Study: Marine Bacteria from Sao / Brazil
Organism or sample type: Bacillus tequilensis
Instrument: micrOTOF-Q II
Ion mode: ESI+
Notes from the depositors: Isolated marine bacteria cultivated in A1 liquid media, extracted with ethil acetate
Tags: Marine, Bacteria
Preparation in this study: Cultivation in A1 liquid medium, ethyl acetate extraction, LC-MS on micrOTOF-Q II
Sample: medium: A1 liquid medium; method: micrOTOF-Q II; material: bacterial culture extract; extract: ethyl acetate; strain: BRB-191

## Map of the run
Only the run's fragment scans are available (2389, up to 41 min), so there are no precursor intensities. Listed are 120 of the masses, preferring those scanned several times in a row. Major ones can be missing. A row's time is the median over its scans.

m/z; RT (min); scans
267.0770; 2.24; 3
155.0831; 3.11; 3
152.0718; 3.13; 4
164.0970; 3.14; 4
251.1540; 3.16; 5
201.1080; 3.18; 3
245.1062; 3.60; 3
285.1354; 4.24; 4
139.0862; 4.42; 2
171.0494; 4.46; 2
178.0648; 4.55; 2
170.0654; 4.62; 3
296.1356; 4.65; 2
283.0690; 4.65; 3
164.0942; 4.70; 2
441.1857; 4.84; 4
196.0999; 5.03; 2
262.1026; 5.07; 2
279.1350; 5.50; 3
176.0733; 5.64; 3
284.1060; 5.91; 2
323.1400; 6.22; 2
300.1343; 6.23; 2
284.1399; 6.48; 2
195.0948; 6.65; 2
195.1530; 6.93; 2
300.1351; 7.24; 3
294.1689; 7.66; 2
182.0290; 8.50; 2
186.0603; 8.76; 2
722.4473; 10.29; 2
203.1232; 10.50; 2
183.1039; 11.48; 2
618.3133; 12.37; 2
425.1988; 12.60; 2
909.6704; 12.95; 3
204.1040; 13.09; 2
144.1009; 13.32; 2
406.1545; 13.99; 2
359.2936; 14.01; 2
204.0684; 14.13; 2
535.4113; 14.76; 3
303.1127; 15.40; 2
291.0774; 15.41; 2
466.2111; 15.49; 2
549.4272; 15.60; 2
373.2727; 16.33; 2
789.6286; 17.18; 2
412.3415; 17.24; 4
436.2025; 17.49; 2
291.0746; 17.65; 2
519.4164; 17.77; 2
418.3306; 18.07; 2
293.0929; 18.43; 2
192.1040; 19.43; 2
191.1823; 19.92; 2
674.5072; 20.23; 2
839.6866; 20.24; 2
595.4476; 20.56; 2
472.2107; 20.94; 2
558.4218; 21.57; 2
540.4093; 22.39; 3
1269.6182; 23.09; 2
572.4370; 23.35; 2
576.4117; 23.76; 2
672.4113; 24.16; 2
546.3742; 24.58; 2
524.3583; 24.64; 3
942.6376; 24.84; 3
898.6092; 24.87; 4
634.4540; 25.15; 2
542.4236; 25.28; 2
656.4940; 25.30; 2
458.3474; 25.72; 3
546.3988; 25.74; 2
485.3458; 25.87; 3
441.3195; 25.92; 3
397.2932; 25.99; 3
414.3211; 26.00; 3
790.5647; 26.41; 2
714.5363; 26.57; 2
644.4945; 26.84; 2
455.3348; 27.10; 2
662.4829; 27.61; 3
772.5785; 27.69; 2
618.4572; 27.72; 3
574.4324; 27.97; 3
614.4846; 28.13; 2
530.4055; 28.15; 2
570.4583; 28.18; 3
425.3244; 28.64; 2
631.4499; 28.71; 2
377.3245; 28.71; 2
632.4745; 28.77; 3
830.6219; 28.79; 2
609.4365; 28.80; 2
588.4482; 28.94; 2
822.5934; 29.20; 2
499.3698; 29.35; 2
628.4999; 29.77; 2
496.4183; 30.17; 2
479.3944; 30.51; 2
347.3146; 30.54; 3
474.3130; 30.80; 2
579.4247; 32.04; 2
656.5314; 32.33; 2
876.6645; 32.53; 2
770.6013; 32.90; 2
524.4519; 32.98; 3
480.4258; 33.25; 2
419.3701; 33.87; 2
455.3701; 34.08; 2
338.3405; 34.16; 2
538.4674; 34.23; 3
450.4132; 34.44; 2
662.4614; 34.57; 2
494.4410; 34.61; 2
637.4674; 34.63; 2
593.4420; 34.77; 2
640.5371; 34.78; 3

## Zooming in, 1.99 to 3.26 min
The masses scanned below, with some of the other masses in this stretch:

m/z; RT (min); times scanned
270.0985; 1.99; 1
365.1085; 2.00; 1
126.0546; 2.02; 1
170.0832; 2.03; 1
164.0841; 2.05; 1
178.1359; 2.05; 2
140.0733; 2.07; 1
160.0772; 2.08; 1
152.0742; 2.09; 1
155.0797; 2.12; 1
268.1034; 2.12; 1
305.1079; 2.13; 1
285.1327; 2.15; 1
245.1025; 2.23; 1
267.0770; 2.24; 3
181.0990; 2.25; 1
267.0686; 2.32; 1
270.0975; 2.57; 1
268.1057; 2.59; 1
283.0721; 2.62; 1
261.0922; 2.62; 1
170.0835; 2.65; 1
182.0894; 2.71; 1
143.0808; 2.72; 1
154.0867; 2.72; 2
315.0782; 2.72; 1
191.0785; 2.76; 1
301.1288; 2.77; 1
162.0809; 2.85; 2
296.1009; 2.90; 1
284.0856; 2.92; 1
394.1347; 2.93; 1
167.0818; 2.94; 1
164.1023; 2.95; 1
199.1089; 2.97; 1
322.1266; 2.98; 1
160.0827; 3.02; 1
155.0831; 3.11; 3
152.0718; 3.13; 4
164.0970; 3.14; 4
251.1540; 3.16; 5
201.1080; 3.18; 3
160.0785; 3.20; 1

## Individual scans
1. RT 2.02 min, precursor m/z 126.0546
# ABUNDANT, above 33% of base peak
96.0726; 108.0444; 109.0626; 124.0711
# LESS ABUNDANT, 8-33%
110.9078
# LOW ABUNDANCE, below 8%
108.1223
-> Ion C6H8NO2+, likely [M+H]+ of C6H7NO2; structure open. Much of the strong signal is not assigned to this ion.

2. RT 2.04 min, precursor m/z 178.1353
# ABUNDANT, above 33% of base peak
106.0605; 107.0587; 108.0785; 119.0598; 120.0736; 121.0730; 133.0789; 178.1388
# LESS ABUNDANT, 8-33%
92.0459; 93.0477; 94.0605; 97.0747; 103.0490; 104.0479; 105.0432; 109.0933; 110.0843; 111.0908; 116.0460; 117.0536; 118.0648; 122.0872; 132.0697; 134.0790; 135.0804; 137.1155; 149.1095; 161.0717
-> Low-mass fragments fit 118.0648 C8H8N+.

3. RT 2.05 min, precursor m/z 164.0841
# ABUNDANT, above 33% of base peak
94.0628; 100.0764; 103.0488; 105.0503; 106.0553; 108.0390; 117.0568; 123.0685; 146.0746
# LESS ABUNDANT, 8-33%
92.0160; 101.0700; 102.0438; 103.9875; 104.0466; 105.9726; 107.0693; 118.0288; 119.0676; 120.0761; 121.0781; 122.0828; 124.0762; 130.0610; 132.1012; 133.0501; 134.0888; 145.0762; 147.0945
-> Low-mass fragments fit 101.0700 C4H9N2O+.

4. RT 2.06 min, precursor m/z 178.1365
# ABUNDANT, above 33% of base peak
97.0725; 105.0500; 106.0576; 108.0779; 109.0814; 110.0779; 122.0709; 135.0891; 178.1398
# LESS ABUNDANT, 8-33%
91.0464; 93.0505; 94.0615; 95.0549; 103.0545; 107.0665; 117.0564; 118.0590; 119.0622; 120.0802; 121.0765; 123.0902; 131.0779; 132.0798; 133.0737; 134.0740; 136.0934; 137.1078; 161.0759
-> Precursor loses C3H9N to 119.0622.

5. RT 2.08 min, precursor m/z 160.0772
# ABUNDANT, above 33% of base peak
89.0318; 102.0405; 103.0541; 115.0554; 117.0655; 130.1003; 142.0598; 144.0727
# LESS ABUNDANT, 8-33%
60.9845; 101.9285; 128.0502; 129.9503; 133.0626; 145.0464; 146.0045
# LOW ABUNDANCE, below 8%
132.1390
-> Ion formula probably C10H10NO+. A better scan would help confirm this. Much of the strong signal is not assigned to this ion.

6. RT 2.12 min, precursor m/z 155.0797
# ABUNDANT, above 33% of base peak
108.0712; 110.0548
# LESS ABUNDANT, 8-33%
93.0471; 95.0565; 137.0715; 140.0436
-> Ion formula probably C5H12N2NaO2+. Much of the strong signal is not assigned to this ion.

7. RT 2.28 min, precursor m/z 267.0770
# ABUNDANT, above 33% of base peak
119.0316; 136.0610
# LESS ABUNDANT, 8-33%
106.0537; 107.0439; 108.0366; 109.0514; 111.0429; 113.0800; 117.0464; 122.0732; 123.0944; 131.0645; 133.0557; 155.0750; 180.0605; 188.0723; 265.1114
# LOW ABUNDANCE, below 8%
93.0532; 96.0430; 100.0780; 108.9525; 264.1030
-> Low-mass fragments fit 113.0800 C4H9N4+.

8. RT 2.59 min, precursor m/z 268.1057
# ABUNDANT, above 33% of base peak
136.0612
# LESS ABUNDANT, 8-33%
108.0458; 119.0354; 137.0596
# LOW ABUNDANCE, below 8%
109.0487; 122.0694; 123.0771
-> Ion C10H14N5O4+, likely [M+H]+ of C10H13N5O4; structure open.
Fragment ions: 119.0354 = C5H3N4+ | 122.0694 = C6H8N3+ | 136.0612 = C5H6N5+

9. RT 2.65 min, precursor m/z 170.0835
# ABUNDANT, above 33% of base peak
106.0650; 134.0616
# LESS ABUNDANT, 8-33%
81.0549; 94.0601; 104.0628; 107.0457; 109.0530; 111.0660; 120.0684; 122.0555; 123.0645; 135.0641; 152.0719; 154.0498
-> Precursor loses H2O to 152.0719, 2 H2O to 134.0616.

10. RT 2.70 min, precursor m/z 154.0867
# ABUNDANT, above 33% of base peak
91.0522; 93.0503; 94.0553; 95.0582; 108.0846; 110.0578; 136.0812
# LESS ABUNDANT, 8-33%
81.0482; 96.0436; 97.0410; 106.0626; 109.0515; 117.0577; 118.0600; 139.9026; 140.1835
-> Ion C8H12NO2+, likely [M+H]+ of C8H11NO2; structure open. Much of the strong signal is not assigned to this ion.

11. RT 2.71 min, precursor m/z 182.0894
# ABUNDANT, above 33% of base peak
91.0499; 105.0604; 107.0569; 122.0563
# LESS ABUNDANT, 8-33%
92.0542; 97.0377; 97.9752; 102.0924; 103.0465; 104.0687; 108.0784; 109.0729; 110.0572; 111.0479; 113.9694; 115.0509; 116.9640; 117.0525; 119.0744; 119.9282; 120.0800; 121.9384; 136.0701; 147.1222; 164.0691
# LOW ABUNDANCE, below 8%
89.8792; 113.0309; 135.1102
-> Precursor loses C2H5NO2 to 107.0569. Low-mass fragments fit 147.1222 C5H15N4O+, 117.0525 C5H9O3+, 104.0687 C4H10NO2+, 102.0924 C5H12NO+.

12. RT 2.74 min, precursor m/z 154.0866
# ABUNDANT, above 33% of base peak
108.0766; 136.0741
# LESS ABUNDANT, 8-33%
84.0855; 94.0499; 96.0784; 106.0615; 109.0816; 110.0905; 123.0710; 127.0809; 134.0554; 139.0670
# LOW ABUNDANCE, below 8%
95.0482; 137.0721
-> Ion C8H12NO2+, likely [M+H]+ of C8H11NO2; structure open. Much of the strong signal is not assigned to this ion.

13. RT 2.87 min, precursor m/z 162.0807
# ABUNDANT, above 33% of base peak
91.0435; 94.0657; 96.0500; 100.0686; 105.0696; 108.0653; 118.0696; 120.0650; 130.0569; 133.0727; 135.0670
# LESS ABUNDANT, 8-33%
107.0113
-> Low-mass fragments fit 94.0657 C6H8N+.

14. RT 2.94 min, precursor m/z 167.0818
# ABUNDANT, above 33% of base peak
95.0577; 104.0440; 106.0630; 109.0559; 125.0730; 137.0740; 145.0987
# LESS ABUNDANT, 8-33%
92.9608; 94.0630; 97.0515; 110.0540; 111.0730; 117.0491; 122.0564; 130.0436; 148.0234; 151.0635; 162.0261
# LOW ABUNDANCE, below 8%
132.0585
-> Ion formula probably C8H11N2O2+. Much of the strong signal is not assigned to this ion.

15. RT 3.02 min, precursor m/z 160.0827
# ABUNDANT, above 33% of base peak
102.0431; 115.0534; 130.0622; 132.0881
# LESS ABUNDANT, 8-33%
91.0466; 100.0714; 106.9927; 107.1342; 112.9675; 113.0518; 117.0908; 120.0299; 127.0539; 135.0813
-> Precursor loses CO to 132.0881.

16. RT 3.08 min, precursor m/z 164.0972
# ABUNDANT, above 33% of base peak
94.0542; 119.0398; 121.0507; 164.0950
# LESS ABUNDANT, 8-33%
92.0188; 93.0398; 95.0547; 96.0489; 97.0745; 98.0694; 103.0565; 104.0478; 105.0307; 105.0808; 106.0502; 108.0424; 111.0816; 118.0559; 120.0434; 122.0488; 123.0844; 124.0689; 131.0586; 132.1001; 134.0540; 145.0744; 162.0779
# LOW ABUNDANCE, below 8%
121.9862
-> Precursor loses C3H6 to 122.0488, C2H7N to 119.0398, C2H6O to 118.0559.

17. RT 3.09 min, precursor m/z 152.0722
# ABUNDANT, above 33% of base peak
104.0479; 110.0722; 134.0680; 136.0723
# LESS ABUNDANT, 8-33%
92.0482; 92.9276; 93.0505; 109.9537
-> Ion formula C8H10NO2+; adduct and structure open. A better scan would help confirm this. Much of the strong signal is not assigned to this ion.

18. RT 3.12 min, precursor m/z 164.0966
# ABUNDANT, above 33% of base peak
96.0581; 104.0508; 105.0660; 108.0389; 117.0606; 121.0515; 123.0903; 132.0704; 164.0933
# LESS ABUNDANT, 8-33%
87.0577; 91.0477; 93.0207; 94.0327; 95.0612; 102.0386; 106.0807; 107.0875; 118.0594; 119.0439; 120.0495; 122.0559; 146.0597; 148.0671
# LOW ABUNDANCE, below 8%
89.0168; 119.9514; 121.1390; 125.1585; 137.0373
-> Precursor loses CH4O to 132.0704. Low-mass fragments fit 95.0612 C5H7N2+.

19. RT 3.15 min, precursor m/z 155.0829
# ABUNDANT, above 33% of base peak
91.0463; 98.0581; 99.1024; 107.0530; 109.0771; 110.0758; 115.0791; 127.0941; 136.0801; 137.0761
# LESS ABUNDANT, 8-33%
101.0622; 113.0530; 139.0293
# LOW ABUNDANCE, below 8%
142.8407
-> Precursor loses CH2O2 to 109.0771. Low-mass fragments fit 109.0771 C6H9N2+.

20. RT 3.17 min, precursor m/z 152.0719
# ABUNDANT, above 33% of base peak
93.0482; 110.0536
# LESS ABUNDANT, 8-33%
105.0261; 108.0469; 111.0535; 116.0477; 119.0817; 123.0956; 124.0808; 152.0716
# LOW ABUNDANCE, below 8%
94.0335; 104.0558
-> Ion formula C8H10NO2+; adduct and structure open. A better scan would help confirm this. Much of the strong signal is not assigned to this ion.

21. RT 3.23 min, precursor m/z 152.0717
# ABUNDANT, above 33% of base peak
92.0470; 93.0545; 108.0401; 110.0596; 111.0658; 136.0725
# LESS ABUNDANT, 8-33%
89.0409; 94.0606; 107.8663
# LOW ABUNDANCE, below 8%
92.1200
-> Ion C8H10NO2+, likely [M+H]+ of C8H9NO2; structure open. Much of the strong signal is not assigned to this ion.

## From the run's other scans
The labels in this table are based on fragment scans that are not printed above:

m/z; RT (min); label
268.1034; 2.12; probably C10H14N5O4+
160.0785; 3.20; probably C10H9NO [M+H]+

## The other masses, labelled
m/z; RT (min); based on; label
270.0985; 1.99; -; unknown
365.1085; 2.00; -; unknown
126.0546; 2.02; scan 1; probably C6H7NO2 [M+H]+ (the spectrum may be mixed)
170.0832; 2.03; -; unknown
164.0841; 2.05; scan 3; unknown
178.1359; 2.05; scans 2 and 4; unknown
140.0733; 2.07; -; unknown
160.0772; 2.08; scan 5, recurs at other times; tentatively C10H10NO+ (the spectrum may be mixed) (perhaps background, or a peak's tail)
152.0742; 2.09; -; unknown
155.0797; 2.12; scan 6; tentatively C5H12N2NaO2+ (the spectrum may be mixed)
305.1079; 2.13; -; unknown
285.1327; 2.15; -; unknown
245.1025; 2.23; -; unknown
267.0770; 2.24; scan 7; unknown
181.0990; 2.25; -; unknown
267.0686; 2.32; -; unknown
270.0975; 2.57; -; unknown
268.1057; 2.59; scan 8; probably C10H13N5O4 [M+H]+
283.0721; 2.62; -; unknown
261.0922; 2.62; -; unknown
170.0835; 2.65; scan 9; unknown
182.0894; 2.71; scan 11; unknown
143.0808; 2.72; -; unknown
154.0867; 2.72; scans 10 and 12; probably C8H11NO2 [M+H]+ (the spectrum may be mixed)
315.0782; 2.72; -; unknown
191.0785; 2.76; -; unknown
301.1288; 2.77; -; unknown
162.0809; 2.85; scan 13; unknown
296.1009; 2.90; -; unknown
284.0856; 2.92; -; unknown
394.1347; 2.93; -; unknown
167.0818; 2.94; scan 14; tentatively C8H11N2O2+ (the spectrum may be mixed)
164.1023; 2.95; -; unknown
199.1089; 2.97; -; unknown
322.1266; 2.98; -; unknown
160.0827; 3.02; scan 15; unknown
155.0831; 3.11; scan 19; unknown
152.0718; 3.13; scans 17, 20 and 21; probably C8H9NO2 [M+H]+ (the spectrum may be mixed)
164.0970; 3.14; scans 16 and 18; unknown
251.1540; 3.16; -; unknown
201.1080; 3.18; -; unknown